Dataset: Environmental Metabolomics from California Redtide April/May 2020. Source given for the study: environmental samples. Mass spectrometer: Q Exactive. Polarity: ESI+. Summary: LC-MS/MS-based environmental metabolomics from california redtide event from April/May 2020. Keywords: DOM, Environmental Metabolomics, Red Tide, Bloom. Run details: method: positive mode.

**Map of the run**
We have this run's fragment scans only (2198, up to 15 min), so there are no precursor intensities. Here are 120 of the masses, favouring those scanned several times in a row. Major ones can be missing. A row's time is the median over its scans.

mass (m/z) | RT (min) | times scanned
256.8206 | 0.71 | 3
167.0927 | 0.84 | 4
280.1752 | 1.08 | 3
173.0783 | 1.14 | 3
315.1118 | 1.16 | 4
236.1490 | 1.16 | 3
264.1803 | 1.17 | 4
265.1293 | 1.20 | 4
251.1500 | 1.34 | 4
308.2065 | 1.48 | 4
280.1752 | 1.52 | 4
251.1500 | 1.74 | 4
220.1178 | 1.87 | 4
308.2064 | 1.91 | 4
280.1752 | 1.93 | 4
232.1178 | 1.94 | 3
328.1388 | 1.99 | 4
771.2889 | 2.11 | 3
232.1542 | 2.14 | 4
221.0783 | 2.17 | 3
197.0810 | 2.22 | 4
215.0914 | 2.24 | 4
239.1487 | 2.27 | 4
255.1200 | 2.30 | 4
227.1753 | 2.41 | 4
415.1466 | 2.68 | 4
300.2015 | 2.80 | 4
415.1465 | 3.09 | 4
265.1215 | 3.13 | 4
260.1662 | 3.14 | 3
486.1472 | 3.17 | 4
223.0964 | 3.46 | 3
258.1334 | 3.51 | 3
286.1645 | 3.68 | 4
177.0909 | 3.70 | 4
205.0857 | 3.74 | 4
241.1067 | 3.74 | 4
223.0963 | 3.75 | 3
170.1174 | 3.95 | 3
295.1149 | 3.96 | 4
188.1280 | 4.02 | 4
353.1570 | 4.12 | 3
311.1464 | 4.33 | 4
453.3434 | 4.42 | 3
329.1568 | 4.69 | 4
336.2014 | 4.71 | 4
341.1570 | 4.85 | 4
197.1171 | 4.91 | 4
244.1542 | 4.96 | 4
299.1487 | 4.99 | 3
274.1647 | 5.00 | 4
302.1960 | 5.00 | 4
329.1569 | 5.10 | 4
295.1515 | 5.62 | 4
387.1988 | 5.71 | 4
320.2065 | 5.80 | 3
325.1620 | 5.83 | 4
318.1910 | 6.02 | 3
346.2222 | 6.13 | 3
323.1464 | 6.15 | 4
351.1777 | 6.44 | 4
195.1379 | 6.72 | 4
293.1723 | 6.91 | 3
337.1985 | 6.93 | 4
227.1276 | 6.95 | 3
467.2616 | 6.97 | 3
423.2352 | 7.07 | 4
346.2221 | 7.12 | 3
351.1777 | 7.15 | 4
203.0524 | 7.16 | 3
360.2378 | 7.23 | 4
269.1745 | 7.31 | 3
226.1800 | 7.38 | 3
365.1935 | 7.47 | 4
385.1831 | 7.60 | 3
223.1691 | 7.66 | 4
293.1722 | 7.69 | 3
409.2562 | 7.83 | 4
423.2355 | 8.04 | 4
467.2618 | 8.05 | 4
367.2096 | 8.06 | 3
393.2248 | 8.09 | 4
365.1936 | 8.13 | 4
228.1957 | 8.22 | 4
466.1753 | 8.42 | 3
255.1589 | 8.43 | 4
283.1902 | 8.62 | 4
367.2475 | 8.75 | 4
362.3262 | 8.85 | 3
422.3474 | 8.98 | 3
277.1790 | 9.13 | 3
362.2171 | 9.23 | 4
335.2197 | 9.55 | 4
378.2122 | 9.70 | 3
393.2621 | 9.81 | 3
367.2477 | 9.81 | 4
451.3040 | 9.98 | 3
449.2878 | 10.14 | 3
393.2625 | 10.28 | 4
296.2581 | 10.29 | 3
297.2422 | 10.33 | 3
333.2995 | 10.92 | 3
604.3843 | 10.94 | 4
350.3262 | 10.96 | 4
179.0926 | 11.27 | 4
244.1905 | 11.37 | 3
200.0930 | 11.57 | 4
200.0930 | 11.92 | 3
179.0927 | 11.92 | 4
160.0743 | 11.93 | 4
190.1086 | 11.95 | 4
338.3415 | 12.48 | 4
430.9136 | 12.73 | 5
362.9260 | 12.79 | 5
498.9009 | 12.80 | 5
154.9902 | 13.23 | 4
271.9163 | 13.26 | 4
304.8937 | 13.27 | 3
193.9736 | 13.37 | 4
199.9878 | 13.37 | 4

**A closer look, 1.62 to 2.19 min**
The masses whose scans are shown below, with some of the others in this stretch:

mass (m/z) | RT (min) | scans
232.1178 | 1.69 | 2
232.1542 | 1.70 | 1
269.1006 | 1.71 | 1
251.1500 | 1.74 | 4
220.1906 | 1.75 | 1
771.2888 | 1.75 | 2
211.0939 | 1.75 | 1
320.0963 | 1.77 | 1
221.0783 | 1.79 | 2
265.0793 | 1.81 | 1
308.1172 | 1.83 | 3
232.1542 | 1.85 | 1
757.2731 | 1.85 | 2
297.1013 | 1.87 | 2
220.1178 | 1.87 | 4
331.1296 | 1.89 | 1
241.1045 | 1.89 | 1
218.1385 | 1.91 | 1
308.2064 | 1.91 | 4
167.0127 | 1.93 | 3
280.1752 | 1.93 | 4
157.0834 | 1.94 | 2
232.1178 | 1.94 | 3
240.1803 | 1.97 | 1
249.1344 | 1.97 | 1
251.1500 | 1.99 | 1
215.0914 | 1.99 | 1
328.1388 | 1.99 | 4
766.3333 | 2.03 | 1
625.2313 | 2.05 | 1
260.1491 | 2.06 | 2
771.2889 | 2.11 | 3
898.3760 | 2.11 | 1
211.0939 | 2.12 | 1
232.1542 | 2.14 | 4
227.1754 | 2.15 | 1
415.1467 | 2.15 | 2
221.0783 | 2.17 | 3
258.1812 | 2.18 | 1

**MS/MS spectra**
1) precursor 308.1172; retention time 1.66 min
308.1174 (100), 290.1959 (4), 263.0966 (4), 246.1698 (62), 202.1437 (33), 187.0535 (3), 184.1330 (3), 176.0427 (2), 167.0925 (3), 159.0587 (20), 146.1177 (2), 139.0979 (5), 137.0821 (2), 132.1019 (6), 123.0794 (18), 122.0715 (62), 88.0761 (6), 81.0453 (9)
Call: Best ion formula, uncertain: C13H18N5O2S+. This scan alone may not settle the call.

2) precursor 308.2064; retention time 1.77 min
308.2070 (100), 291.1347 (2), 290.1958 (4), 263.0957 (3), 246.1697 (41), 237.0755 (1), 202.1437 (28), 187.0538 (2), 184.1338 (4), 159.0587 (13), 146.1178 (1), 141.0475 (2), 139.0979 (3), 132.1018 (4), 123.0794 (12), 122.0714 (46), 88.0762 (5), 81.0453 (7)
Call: Best ion formula, uncertain: C14H30NO6+.

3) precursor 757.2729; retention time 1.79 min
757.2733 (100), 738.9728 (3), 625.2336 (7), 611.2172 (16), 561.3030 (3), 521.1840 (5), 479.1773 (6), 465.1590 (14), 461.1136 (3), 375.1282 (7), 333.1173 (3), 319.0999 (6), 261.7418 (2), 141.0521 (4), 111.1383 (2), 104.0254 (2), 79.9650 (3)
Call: Mass differences fit C5H8O4 to 625.2336, C6H10O4 to 611.2172. Best ion formula, uncertain: C29H50NaO21+. Likely class: Organooxygen compounds.

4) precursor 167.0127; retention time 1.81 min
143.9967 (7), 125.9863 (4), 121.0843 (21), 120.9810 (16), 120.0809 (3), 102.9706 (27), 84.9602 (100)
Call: Likely inorganic or metal-containing ion. This scan alone may not settle the call.

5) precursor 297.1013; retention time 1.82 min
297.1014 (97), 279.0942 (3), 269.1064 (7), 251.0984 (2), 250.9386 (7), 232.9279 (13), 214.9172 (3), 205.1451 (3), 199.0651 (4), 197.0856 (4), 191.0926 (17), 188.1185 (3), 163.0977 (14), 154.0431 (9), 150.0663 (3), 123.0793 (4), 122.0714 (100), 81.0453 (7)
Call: Small ions: 163.0977 C8H11N4+, 122.0714 C6H8N3+, 81.0453 C4H5N2+. Ranked ion formulas (unconfirmed): C12H17N4O3S+, score 0.89. If right, neutral C12H16N4O3S, [M+H]+. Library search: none.

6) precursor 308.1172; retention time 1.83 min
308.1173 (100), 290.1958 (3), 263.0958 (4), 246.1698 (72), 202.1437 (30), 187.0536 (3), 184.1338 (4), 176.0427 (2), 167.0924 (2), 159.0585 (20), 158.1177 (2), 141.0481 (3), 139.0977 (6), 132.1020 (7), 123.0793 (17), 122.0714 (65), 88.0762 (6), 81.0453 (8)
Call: Best ion formula, uncertain: C13H18N5O2S+. This scan alone may not settle the call.

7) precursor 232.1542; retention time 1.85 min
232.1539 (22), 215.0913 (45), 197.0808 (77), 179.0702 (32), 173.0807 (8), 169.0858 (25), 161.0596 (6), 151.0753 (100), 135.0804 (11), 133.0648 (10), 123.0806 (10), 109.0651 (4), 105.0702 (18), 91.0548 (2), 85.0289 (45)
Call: C11H22NO4+; most likely C11H18O4 as [M+NH4]+. No structure assigned. This scan alone may not settle the call.

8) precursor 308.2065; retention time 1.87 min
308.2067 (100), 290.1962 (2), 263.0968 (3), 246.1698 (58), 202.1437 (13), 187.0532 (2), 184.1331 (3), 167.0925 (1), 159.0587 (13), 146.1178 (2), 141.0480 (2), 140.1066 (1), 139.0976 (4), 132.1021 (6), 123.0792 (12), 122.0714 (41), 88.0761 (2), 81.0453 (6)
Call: Best ion formula, uncertain: C14H30NO6+.

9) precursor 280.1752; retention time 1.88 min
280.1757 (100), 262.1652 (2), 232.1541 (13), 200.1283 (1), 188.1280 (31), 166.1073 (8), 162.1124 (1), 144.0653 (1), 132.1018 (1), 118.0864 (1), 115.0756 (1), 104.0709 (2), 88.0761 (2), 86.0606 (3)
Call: C12H26NO6+; most likely C12H25NO6 as [M+H]+. No structure assigned.

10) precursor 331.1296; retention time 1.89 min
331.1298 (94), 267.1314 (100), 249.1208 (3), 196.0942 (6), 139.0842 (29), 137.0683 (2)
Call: C12H24N2NaO5S+; most likely C12H24N2O5S as [M+Na]+. No structure assigned.
Candidates for C12H24N2O5S [M+Na]+, with the chance of each: C[S+]([O-])CCNC(=O)CCNC(=O)C(O)C(C)(C)CO (in silico) (0.14); none of these (0.86)

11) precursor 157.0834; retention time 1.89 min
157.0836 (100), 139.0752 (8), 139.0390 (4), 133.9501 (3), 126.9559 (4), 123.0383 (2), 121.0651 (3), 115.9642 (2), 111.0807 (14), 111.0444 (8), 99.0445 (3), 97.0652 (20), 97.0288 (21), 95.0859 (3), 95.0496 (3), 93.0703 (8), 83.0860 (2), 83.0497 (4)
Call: Small ions: 111.0444 C6H7O2+, 99.0445 C5H7O2+, 97.0288 C5H5O2+, 83.0497 C5H7O+. No confident formula. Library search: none.

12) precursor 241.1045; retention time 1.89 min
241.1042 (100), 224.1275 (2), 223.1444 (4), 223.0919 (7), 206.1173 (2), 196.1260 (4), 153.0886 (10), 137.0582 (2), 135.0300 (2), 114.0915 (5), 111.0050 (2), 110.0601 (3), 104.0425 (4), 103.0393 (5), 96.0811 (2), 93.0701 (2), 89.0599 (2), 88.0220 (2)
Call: Best ion formula, uncertain: C10H18NaO5+. The call may need more than this one scan.

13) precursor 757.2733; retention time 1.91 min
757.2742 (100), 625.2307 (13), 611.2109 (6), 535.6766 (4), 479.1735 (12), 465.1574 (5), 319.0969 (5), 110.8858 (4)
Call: Best ion formula, uncertain: C29H50NaO21+.

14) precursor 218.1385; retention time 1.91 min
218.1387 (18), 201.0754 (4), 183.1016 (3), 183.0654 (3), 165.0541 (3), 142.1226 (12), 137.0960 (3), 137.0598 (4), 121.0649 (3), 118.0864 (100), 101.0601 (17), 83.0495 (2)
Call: Ion formula C10H20NO4+; adduct and structure open.

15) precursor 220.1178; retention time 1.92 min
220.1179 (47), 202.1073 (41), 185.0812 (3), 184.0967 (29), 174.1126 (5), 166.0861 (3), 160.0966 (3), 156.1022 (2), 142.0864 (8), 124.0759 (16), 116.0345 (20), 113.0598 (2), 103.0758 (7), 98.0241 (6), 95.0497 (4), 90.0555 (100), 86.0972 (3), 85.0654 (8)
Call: [M+H]+ of pantothenic acid (C9H17NO5); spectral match. CC(C)(CO)C(O)C(=O)NCCC(=O)O

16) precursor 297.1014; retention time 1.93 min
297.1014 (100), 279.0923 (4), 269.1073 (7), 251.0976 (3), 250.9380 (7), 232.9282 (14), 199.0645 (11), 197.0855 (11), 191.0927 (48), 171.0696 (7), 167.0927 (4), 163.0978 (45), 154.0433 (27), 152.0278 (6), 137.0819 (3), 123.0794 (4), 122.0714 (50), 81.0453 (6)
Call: Best ion formula, uncertain: C12H17N4O3S+.

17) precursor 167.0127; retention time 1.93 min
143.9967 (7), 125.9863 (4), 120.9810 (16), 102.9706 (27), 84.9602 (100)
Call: Likely inorganic or metal-containing ion.

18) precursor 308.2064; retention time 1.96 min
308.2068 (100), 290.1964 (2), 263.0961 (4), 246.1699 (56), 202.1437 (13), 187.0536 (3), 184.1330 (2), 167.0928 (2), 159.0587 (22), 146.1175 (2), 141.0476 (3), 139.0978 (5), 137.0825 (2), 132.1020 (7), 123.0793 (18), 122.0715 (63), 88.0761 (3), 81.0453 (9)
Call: Best ion formula, uncertain: C14H30NO6+.

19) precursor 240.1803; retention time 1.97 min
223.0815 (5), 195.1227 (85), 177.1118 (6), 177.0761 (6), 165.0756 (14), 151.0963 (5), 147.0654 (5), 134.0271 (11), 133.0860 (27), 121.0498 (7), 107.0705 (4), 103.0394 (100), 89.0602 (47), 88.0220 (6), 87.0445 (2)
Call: Mass differences fit C2H7N to 195.1227. C10H26NO5+; most likely C10H22O5 as [M+NH4]+. No structure assigned.

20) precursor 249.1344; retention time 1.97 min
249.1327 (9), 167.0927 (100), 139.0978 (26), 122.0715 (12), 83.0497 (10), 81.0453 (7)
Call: The ion is best explained as C12H17N4O2+.

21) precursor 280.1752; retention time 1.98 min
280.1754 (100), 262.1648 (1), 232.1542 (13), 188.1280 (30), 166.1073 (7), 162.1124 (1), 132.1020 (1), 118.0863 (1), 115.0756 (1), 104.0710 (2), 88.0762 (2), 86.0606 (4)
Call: C12H26NO6+; most likely C12H25NO6 as [M+H]+. No structure assigned.

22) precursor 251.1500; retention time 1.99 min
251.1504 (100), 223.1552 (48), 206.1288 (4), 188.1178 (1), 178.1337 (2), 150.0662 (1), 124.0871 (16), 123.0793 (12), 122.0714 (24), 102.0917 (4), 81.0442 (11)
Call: Mass differences fit CO to 223.1552. C12H19N4O2+; most likely C12H18N4O2 as [M+H]+. No structure assigned. Likely class: Diazines.
Candidates for C12H18N4O2 [M+H]+, with the chance of each: CC(=CCCO)N(C=O)Cc1cnc(C)nc1N (0.30); CCC(=O)C(C)N(C=O)Cc1cnc(C)nc1N (in silico) (0.06); none of these (0.64)

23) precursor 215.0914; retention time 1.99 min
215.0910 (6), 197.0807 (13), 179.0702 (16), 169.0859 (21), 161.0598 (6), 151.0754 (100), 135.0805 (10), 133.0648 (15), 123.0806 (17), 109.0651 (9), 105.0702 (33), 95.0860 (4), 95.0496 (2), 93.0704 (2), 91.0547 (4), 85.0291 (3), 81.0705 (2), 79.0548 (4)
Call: Ion formula C10H15O5+; adduct and structure open.

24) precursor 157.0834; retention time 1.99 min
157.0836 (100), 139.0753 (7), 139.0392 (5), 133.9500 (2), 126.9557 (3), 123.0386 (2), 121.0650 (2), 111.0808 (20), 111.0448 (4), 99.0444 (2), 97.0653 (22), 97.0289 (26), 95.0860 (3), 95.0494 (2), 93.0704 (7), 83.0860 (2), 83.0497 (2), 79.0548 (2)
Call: Small ions: 99.0444 C5H7O2+, 97.0289 C5H5O2+, 83.0497 C5H7O+. No confident formula. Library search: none.

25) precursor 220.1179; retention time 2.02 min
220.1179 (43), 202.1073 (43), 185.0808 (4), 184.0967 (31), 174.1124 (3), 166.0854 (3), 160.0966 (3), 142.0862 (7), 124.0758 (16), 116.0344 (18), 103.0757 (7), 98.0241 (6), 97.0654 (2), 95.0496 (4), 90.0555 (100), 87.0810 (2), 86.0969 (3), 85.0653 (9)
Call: C9H17NO5, seen as [M+H]+. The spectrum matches pantothenic acid, CC(C)(CO)C(O)C(=O)NCCC(=O)O (MSI level 2). A positional isomer or stereoisomer could give the same spectrum. (Organic oxygen compounds / Organooxygen compounds)

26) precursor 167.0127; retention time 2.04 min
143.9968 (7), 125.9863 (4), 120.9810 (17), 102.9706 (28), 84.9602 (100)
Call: Likely inorganic or metal-containing ion.

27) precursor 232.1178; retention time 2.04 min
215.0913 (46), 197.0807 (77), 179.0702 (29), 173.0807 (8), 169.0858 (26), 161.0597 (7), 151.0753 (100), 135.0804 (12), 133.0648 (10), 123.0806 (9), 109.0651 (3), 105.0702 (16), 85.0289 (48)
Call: C10H18NO5+; most likely C10H14O5 as [M+NH4]+. No structure assigned.

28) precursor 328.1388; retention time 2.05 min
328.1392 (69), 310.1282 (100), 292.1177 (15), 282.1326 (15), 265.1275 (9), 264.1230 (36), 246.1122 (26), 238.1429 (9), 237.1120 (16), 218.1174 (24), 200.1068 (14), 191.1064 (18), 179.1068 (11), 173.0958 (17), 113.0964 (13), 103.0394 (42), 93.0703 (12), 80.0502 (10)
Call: C15H22NO7+; most likely C15H21NO7 as [M+H]+. No structure assigned. Likely class: Carboxylic acids and derivatives.
Candidates for C15H21NO7 [M+H]+, with the chance of each: CC(=CC1OC(=O)C(C)C1O)C1CNC(C(=O)O)C1CC(=O)O (0.12); CC(=CCC(=O)C(C)C(=O)O)C1CNC(C(=O)O)C1CC(=O)O (0.05); none of these (0.83)

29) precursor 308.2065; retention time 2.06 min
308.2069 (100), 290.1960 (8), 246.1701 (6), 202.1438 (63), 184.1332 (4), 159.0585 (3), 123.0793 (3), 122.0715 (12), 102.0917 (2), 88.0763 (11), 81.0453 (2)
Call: Best ion formula, uncertain: C14H30NO6+.

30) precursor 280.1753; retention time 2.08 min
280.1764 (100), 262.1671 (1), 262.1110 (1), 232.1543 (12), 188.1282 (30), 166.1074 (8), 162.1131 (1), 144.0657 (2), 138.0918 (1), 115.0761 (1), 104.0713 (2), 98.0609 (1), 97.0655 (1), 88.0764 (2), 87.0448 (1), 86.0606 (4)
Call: C12H26NO6+; most likely C12H25NO6 as [M+H]+. No structure assigned.

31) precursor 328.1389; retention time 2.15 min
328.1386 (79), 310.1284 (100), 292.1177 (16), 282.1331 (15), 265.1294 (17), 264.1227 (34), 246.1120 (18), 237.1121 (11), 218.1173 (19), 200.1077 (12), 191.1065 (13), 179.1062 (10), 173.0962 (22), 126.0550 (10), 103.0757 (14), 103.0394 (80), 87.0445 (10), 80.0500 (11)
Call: Mass differences fit H2O to 310.1284, 2 H2O to 292.1177, CH2O2 to 282.1331, CH2O2 + H2O to 264.1227. C15H22NO7+; most likely C15H21NO7 as [M+H]+. No structure assigned. Likely class: Carboxylic acids and derivatives.
Candidates for C15H21NO7 [M+H]+, with the chance of each: CC(=CC1OC(=O)C(C)C1O)C1CNC(C(=O)O)C1CC(=O)O (0.27); none of these (0.73)

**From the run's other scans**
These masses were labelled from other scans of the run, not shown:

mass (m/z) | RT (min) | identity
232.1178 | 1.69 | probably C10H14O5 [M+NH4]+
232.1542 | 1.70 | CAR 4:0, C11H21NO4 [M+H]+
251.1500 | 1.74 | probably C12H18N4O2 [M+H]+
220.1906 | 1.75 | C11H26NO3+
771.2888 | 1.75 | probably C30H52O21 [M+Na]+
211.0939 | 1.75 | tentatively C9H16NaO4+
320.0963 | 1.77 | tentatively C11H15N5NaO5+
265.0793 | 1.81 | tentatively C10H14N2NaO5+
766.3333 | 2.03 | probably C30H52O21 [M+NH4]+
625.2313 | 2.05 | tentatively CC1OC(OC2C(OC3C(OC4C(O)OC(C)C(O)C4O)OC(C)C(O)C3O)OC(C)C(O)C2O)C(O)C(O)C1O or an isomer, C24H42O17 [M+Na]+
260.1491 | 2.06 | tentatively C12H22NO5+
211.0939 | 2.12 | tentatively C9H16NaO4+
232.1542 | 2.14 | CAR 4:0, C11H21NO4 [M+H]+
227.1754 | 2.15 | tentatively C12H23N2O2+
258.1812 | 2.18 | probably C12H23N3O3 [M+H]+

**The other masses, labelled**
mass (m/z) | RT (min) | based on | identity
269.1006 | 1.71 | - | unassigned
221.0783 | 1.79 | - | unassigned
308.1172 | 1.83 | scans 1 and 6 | tentatively C13H18N5O2S+
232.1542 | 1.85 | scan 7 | probably C11H18O4 [M+NH4]+
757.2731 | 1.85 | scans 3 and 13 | tentatively C29H50NaO21+
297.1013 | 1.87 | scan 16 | tentatively C12H17N4O3S+
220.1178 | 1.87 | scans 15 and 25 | putatively pantothenic acid, C9H17NO5 [M+H]+
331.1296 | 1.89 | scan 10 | probably C12H24N2O5S [M+Na]+
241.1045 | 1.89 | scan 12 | tentatively C10H18NaO5+
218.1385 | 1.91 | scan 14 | C10H20NO4+
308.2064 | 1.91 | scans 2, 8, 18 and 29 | tentatively C14H30NO6+
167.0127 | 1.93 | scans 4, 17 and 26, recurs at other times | probably an inorganic or metal-containing ion (perhaps background, or a peak's tail)
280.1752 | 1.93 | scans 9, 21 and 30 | probably C12H25NO6 [M+H]+
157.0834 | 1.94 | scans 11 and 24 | unassigned
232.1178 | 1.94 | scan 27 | probably C10H14O5 [M+NH4]+
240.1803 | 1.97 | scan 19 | probably C10H22O5 [M+NH4]+
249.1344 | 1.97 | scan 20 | C12H17N4O2+
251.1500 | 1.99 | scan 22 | probably C12H18N4O2 [M+H]+
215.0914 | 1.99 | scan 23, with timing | probably [M+H]+ of the molecule that gives 232.1178 (C10H14O5)
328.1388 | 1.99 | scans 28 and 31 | probably C15H21NO7 [M+H]+
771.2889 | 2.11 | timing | probably [M+Na]+ of the molecule that gives 766.3333 (C30H52O21)
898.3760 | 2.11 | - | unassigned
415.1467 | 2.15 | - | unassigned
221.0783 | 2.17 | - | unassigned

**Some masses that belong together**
- At 1.94 min, 2 masses probably come from one molecule, C10H14O5: 232.1178 [M+NH4]+ and 215.0914 [M+H]+.
- At 2.03 min, 2 masses probably come from one molecule, C30H52O21: 766.3333 [M+NH4]+ and 771.2889 [M+Na]+.